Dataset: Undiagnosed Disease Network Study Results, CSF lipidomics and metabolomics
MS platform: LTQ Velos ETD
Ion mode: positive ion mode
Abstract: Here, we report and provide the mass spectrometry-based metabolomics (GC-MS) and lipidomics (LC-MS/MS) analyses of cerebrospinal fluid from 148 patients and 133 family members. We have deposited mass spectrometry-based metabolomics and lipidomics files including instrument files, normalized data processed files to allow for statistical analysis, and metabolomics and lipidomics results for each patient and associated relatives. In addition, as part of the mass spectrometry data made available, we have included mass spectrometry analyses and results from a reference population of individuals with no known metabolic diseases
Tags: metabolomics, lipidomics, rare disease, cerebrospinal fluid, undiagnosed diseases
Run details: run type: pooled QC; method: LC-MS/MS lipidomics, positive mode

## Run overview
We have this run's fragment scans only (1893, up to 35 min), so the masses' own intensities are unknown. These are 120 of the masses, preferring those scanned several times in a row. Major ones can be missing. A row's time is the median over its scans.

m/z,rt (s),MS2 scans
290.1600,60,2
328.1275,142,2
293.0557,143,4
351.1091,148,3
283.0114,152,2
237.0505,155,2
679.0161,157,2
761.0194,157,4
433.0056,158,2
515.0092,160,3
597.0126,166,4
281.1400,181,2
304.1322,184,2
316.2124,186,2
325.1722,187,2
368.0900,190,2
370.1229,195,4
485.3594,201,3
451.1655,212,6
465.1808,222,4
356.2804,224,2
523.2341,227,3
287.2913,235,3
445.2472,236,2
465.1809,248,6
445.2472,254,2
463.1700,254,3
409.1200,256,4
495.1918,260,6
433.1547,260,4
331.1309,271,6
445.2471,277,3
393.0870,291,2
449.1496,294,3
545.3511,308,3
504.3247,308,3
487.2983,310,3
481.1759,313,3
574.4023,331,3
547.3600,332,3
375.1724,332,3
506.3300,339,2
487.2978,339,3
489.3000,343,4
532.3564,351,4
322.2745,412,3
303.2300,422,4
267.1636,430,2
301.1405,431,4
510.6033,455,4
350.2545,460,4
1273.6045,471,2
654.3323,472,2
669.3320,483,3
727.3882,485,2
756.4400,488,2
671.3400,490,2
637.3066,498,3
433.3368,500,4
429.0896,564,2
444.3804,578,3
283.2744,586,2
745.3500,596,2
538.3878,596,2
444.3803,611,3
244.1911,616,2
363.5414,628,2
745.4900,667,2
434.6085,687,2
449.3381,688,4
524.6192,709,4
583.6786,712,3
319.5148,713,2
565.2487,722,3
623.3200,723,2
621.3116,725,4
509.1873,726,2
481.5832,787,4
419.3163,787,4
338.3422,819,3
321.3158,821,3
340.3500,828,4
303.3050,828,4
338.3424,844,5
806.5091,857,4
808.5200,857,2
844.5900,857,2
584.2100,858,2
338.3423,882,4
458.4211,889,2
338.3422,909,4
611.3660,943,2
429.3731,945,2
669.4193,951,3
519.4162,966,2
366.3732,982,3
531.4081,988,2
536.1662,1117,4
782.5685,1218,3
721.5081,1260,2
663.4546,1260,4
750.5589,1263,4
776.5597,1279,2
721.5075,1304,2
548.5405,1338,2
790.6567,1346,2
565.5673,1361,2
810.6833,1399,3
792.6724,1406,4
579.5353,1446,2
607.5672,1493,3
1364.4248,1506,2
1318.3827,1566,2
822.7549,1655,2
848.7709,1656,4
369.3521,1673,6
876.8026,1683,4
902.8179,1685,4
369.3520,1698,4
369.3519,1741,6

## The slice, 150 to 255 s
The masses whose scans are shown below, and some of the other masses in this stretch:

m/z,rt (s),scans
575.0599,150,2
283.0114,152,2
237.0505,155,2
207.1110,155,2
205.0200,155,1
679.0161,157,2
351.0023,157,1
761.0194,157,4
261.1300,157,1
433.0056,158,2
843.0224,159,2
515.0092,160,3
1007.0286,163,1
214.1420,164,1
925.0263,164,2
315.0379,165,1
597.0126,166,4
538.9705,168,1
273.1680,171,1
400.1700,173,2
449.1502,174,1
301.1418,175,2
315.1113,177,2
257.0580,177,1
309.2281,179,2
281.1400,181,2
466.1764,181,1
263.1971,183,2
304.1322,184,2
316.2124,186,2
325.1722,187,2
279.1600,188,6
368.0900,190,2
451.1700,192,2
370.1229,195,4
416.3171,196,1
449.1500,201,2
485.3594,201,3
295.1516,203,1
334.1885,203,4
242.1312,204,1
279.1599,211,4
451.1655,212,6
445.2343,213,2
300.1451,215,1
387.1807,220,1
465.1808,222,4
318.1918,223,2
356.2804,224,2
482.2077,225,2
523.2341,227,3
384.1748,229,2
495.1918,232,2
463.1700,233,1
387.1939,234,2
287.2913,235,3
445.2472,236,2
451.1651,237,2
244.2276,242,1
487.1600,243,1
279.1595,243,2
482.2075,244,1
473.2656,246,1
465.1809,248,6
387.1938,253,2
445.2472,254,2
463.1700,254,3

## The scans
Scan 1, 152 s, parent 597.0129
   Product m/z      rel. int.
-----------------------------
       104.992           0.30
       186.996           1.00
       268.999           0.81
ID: Reads as salt cluster ion (C14H21O14Na8+). (p = 0.94)

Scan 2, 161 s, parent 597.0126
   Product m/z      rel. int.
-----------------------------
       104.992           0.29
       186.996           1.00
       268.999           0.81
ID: Reads as salt cluster ion (C14H21O14Na8+). (p = 0.94)

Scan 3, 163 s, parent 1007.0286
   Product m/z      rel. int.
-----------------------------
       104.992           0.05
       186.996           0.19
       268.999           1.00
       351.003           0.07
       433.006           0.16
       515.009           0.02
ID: Reads as salt cluster ion (C24H36O24Na13+). (p = 0.54)

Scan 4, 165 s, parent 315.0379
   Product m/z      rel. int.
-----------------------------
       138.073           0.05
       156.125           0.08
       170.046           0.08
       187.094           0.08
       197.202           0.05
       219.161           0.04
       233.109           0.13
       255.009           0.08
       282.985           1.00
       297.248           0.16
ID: Ion formula probably C7H18NaO8P2+. A better scan would help confirm this.

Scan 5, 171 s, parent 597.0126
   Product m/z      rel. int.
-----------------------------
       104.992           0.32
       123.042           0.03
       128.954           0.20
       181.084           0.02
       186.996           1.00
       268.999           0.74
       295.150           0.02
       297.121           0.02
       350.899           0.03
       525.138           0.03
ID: Reads as salt cluster ion (C14H21O14Na8+). A better scan would help confirm this. (p = 0.92)

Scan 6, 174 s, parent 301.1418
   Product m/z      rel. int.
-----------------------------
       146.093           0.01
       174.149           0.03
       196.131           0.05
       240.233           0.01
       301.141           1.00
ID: The ion is C16H22NaO4+. This ion alone may not settle the call.

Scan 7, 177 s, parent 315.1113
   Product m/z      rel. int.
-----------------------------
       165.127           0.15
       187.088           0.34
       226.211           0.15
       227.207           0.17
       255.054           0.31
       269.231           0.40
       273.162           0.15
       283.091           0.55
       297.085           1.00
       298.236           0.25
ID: Fragments with one fitting formula: 165.127 C11H17O+.

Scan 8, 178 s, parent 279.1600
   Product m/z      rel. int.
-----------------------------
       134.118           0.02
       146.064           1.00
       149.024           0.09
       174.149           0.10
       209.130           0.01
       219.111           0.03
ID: The ion is C16H23O4+. A better scan would help confirm this.

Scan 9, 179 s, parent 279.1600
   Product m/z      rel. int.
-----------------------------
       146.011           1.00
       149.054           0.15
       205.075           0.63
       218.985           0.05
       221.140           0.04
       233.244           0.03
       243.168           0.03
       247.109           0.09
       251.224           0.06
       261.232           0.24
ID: The ion is C16H23O4+. A better scan would help confirm this. Much of the strong signal is not assigned to this ion.

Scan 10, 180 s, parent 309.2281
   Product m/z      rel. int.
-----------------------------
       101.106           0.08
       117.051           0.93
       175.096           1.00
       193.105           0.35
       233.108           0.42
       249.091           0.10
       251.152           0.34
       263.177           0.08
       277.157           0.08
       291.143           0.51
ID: Ion formula probably C15H33O6+. A better scan would help confirm this. Much of the strong signal is not assigned to this ion.

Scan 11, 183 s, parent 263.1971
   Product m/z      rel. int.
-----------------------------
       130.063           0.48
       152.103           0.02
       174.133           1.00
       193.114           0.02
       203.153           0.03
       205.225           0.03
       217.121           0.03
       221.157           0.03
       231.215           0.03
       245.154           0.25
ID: The ion is C12H27N2O4+. A better scan would help confirm this. Much of the strong signal is not assigned to this ion.

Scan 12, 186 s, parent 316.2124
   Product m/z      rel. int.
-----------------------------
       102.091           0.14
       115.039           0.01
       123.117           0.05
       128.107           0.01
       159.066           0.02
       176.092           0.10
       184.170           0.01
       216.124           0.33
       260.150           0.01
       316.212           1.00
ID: Tentatively COC(=O)CCC(=O)OCCN1C(C)(C)CC(O)CC1(C)C (C16H29NO5, [M+H]+). (p = 0.64).
Peaks: 102.091 C5H12NO+; 123.117 C9H15+; 159.066 C7H11O4+; 176.092 C7H14NO4+; 184.170 C11H22NO+; 216.124 C10H18NO4+; 316.212 C16H30NO5+ precursor
Possible structures for C16H29NO5 [M+H]+ (probability): COC(=O)CCC(=O)OCCN1C(C)(C)CC(O)CC1(C)C: 64%; C=C(CC(=O)OC)OOCCN1C(C)(C)CC(O)CC1(C)C: 6%; COC(=O)CCC(=O)OCCN1C(C)(C)CCC(O)C1(C)C: 3%; not listed: 27%

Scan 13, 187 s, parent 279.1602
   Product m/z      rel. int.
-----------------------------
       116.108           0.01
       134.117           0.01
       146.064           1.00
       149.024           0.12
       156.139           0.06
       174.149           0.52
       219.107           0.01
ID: Ion formula probably C16H23O4+. A better scan would help confirm this. Much of the strong signal is not assigned to this ion.

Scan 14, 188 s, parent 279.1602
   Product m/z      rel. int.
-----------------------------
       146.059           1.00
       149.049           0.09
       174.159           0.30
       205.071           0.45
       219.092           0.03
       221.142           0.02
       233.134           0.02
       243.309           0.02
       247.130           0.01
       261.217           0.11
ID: The ion is C16H23O4+. A better scan would help confirm this. Much of the strong signal is not assigned to this ion.

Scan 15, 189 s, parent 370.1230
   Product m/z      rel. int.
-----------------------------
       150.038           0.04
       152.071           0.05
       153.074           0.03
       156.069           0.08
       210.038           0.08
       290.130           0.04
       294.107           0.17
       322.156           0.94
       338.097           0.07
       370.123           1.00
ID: Tentative formulas, best first: C19H20N3O3S+, score 0.69. If right, neutral C19H19N3O3S, [M+H]+. Assuming C19H20N3O3S+: fragments: 338.097 C18H16N3O2S+, 322.156 C19H20N3O2+, 294.107 C17H16N3S+, 290.130 C18H16N3O+, 210.038 C13H8NS+, 152.071 C8H10NO2+, 150.038 C8H8NS+.

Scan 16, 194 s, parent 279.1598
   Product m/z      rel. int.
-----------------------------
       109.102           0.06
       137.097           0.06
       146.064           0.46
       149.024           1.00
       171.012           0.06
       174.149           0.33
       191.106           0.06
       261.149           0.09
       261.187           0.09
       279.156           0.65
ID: Likely formula C16H22O4 ([M+H]+, ion C16H23O4+). (p = 0.75). Class: Benzene and substituted derivatives.
Peaks: 109.102 C8H13+; 137.097 C9H13O+; 149.024 C8H5O3+; 191.106 C12H15O2+; 261.149 C16H21O3+
Possible structures for C16H22O4 [M+H]+ (probability): Dibutyl phthalate, CCCCOC(=O)c1ccccc1C(=O)OCCCC: 9%; Diisobutyl phthalate, CC(C)COC(=O)c1ccccc1C(=O)OCC(C)C: 4%; Octyl hydrogen phthalate, CCCCCCCCOC(=O)c1ccccc1C(=O)O: 4%; not listed: 83%

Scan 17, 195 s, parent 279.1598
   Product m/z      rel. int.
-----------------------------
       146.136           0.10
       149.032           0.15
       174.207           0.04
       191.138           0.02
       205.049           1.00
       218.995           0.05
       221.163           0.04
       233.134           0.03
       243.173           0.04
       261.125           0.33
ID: The ion is C16H23O4+. A better scan would help confirm this. Much of the strong signal is not assigned to this ion.

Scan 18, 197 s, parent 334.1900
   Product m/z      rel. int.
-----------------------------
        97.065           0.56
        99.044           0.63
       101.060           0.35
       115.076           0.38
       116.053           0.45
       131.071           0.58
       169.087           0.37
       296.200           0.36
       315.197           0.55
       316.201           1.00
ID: Fragments with one fitting formula: 169.087 C9H13O3+, 131.071 C6H11O3+, 115.076 C6H11O2+, 101.060 C5H9O2+, 97.065 C6H9O+.

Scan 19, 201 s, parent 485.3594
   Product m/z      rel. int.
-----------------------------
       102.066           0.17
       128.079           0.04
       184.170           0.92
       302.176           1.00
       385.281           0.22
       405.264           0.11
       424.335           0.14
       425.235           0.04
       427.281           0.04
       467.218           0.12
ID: The ion is C26H49N2O6+. A better scan would help confirm this.

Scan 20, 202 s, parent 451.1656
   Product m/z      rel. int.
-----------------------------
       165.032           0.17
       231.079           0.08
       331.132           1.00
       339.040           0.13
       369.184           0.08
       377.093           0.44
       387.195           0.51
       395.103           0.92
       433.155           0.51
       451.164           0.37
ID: Precursor loses H2O to 433.155, C4H8 to 395.103. Tentative formulas, best first: C19H33O8P2+, score 0.58; C24H29NaO5P+, score 0.09. If right, neutral C19H32O8P2, [M+H]+. Assuming C19H33O8P2+: peaks explained: 433.155 C19H31O7P2+, 395.103 C15H25O8P2+, 377.093 C15H23O7P2+, 369.184 C19H30O5P+, 339.040 C11H17O8P2+, 231.079 C10H16O4P+, 165.032 C5H10O4P+.

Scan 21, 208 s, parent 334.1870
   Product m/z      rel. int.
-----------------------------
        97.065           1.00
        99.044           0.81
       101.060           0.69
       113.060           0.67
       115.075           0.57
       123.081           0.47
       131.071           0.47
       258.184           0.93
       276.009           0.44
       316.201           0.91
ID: Likely formula C15H24O7 ([M+NH4]+, ion C15H28NO7+). A better scan would help confirm this. (p = 0.75).
Peaks: 97.065 C6H9O+; 99.044 C5H7O2+; 101.060 C5H9O2+; 113.060 C6H9O2+; 115.075 C6H11O2+; 123.081 C8H11O+; 131.071 C6H11O3+

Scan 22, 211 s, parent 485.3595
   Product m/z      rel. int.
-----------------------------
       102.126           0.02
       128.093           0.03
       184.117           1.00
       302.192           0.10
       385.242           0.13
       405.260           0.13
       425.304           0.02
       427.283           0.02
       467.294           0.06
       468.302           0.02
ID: Ion formula probably C26H49N2O6+. A better scan would help confirm this. Much of the strong signal is not assigned to this ion.

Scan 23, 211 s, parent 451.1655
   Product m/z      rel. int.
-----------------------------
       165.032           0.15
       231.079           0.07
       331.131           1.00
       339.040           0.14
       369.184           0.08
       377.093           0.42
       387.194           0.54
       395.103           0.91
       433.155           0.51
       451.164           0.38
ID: Precursor loses H2O to 433.155, C4H8 to 395.103. Tentative formulas, best first: C19H33O8P2+, score 0.60; C24H29NaO5P+, score 0.09. If right, neutral C19H32O8P2, [M+H]+. Assuming C19H33O8P2+: fragments: 433.155 C19H31O7P2+, 395.103 C15H25O8P2+, 377.093 C15H23O7P2+, 369.184 C19H30O5P+, 339.040 C11H17O8P2+, 231.079 C10H16O4P+, 165.032 C5H10O4P+.

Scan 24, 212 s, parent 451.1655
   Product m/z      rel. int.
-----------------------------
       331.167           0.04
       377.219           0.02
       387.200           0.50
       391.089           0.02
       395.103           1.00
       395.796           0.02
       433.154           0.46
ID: Precursor loses H2O to 433.154, C4H8 to 395.103.

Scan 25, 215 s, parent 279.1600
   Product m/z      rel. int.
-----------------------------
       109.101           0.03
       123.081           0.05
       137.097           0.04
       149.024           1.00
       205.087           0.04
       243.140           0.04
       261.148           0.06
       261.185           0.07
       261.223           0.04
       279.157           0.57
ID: Likely formula C16H22O4 ([M+H]+, ion C16H23O4+). (p = 0.94). Class: Benzene and substituted derivatives.
Peaks: 123.081 C8H11O+; 137.097 C9H13O+; 149.024 C8H5O3+; 205.087 C12H13O3+; 261.148 C16H21O3+; 279.157 C16H23O4+ precursor

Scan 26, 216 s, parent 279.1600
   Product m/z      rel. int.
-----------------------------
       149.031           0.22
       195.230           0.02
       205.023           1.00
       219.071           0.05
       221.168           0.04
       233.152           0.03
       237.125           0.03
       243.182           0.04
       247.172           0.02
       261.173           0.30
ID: The ion is C16H23O4+. A better scan would help confirm this. Much of the strong signal is not assigned to this ion.

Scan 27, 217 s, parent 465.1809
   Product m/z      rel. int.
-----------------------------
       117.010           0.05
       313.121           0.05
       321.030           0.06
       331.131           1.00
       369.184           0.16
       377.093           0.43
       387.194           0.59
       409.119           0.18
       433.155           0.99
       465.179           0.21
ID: Precursor loses CH4O to 433.155, C4H8 to 409.119. Tentative formulas, best first: C20H35O8P2+, score 0.66. If right, neutral C20H34O8P2, [M+H]+. Assuming C20H35O8P2+: fragment formulas: 433.155 C19H31O7P2+, 409.119 C16H27O8P2+, 377.093 C15H23O7P2+, 369.184 C19H30O5P+, 321.030 C11H15O7P2+, 313.121 C15H22O5P+.

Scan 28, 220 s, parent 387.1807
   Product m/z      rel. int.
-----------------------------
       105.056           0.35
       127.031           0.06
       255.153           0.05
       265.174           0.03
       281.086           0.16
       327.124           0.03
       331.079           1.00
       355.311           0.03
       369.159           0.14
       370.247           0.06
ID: Ion formula probably C22H27O6+. A better scan would help confirm this. Much of the strong signal is not assigned to this ion.

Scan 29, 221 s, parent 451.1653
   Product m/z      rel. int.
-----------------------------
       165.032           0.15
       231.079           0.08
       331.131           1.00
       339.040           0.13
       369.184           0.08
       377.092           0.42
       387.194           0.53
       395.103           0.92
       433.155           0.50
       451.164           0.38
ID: Precursor loses H2O to 433.155, C4H8 to 395.103. Tentative formulas, best first: C19H33O8P2+, score 0.64; C24H29NaO5P+, score 0.09. If right, neutral C19H32O8P2, [M+H]+. Assuming C19H33O8P2+: fragments: 433.155 C19H31O7P2+, 395.103 C15H25O8P2+, 377.092 C15H23O7P2+, 369.184 C19H30O5P+, 339.040 C11H17O8P2+, 231.079 C10H16O4P+, 165.032 C5H10O4P+.

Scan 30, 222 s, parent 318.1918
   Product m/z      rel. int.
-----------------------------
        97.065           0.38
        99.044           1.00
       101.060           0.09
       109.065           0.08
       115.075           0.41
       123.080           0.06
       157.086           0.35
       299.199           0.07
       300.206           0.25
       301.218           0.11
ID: Ion formula probably C15H28NO6+. (p = 0.68).
Peaks: 97.065 C6H9O+; 99.044 C5H7O2+; 101.060 C5H9O2+; 109.065 C7H9O+; 115.075 C6H11O2+; 123.080 C8H11O+; 157.086 C8H13O3+

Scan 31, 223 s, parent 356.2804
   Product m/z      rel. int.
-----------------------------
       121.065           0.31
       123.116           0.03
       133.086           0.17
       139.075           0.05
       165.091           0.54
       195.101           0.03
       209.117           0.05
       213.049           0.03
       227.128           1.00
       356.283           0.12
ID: [M+NH4]+ of C20H34O4; a weak lead is CC(C)(C)CC(C)(C)c1ccc(OCCOCCOCCO)cc1 or something close to it. (p = 0.52). Class: Benzene and substituted derivatives.
Peaks: 121.065 C8H9O+; 139.075 C8H11O2+; 165.091 C10H13O2+; 227.128 C12H19O4+; 356.283 C20H38NO4+ precursor
Possible structures for C20H34O4 [M+NH4]+ (probability): CC(C)(C)CC(C)(C)c1ccc(OCCOCCOCCO)cc1: 38%; CCCCCC(C)(C)c1ccc(OCCOCCOCCO)cc1: 6%; not listed: 56%

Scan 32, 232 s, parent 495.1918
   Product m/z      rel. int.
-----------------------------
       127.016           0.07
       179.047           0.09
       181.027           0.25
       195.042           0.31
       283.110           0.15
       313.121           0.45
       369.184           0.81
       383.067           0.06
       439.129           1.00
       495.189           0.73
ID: Precursor loses C4H8 to 439.129. Tentative formulas, best first: C21H37O9P2+, score 0.76. If right, neutral C21H36O9P2, [M+H]+. Assuming C21H37O9P2+: assigned ions: 439.129 C17H29O9P2+, 383.067 C13H21O9P2+, 369.184 C19H30O5P+, 313.121 C15H22O5P+, 283.110 C14H20O4P+, 195.042 C6H12O5P+, 181.027 C5H10O5P+, 179.047 C6H12O4P+, 127.016 C2H8O4P+.

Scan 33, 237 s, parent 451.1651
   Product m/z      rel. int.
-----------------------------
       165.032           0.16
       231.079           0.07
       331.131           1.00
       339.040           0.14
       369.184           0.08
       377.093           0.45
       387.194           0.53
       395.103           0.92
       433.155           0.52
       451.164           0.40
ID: Precursor loses H2O to 433.155, C4H8 to 395.103. Tentative formulas, best first: C19H33O8P2+, score 0.66; C24H29NaO5P+, score 0.12. If right, neutral C19H32O8P2, [M+H]+. Assuming C19H33O8P2+: fragment formulas: 433.155 C19H31O7P2+, 395.103 C15H25O8P2+, 377.093 C15H23O7P2+, 369.184 C19H30O5P+, 339.040 C11H17O8P2+, 231.079 C10H16O4P+, 165.032 C5H10O4P+.

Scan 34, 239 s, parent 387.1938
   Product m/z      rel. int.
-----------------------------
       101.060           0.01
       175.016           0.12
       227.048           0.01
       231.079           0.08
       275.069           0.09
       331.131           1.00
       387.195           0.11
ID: Precursor loses C4H8 to 331.131. Tentative formulas, best first: C19H32O6P+, score 0.58; C24H28NaO3+, score 0.09. Assuming C19H32O6P+: assigned ions: 331.131 C15H24O6P+, 275.069 C11H16O6P+, 231.079 C10H16O4P+, 175.016 C6H8O4P+.

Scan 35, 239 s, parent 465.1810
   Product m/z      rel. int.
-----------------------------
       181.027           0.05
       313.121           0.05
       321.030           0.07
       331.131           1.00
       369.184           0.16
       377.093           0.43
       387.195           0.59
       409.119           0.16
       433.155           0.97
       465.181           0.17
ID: Precursor loses CH4O to 433.155, C4H8 to 409.119. Tentative formulas, best first: C20H35O8P2+, score 0.66. If right, neutral C20H34O8P2, [M+H]+. Assuming C20H35O8P2+: assigned product ions: 433.155 C19H31O7P2+, 409.119 C16H27O8P2+, 377.093 C15H23O7P2+, 369.184 C19H30O5P+, 321.030 C11H15O7P2+, 313.121 C15H22O5P+, 181.027 C5H10O5P+.

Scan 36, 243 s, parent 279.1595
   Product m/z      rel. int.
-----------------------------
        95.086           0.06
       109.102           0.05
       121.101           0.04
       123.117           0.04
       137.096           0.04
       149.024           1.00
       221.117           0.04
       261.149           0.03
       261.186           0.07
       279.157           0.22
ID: Likely formula C16H22O4 ([M+H]+, ion C16H23O4+). (p = 0.94). Class: Benzene and substituted derivatives.
Peaks: 95.086 C7H11+; 109.102 C8H13+; 121.101 C9H13+; 123.117 C9H15+; 137.096 C9H13O+; 149.024 C8H5O3+; 279.157 C16H23O4+ precursor

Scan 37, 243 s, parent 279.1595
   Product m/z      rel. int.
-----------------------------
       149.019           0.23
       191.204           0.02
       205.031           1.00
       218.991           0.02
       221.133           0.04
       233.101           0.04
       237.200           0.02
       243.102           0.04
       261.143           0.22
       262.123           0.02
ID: Ion formula probably C16H23O4+. Much of the strong signal is not assigned to this ion.

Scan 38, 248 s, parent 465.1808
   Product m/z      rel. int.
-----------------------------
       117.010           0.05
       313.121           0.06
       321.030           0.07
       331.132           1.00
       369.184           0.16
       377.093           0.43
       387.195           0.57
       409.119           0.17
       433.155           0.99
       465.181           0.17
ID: Precursor loses CH4O to 433.155, C4H8 to 409.119. Tentative formulas, best first: C20H35O8P2+, score 0.66. If right, neutral C20H34O8P2, [M+H]+. Assuming C20H35O8P2+: fragments: 433.155 C19H31O7P2+, 409.119 C16H27O8P2+, 377.093 C15H23O7P2+, 369.184 C19H30O5P+, 321.030 C11H15O7P2+, 313.121 C15H22O5P+.

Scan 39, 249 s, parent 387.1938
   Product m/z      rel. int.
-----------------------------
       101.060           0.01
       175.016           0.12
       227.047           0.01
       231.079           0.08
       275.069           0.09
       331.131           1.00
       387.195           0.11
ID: Precursor loses C4H8 to 331.131. Tentative formulas, best first: C19H32O6P+, score 0.58; C24H28NaO3+, score 0.09. Assuming C19H32O6P+: assigned ions: 331.131 C15H24O6P+, 275.069 C11H16O6P+, 231.079 C10H16O4P+, 175.016 C6H8O4P+.

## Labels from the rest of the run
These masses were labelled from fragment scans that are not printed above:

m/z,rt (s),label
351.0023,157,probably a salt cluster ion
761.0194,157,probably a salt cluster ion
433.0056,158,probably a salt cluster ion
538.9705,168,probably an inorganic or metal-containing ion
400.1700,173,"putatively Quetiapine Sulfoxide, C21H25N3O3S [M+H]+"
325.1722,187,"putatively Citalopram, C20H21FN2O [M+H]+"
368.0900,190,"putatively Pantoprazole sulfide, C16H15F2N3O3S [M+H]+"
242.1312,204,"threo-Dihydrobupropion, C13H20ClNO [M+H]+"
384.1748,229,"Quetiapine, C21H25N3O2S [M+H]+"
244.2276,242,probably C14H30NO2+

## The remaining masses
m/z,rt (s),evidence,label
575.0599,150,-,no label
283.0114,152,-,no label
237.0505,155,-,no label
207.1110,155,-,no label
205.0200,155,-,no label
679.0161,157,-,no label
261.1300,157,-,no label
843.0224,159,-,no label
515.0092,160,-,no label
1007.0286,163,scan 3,probably a salt cluster ion
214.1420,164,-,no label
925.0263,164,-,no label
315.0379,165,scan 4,tentatively C7H18NaO8P2+
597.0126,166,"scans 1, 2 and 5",probably a salt cluster ion
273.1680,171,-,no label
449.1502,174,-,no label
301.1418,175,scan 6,probably C16H22NaO4+
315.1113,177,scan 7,no label
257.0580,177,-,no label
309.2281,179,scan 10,tentatively C15H33O6+ (the spectrum may be mixed)
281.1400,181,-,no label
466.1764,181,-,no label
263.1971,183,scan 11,probably C12H27N2O4+ (the spectrum may be mixed)
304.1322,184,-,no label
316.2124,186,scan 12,"tentatively COC(=O)CCC(=O)OCCN1C(C)(C)CC(O)CC1(C)C, C16H29NO5 [M+H]+, usually a lab contaminant"
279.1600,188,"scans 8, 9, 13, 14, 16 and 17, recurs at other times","probably C16H22O4 [M+H]+ (perhaps background, or a peak's tail)"
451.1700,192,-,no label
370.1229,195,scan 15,no label
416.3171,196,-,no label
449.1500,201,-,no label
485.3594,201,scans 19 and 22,probably C26H49N2O6+
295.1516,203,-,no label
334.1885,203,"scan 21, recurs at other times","probably C15H24O7 [M+NH4]+ (perhaps background, or a peak's tail)"
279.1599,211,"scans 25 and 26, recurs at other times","probably C16H22O4 [M+H]+ (perhaps background, or a peak's tail)"
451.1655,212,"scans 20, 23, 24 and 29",no label
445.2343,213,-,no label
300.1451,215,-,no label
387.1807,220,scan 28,tentatively C22H27O6+ (the spectrum may be mixed)
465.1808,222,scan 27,no label
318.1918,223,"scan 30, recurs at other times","tentatively C15H28NO6+ (perhaps background, or a peak's tail)"
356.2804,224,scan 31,"tentatively CC(C)(C)CC(C)(C)c1ccc(OCCOCCOCCO)cc1 or an isomer, C20H34O4 [M+NH4]+, usually a lab contaminant"
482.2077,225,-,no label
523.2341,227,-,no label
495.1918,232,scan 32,no label
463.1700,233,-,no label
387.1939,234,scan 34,no label
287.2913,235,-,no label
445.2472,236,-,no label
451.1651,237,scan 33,no label
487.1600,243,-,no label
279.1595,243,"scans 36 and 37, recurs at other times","probably C16H22O4 [M+H]+ (perhaps background, or a peak's tail)"
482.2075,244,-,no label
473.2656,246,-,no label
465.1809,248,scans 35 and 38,no label
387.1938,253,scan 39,no label
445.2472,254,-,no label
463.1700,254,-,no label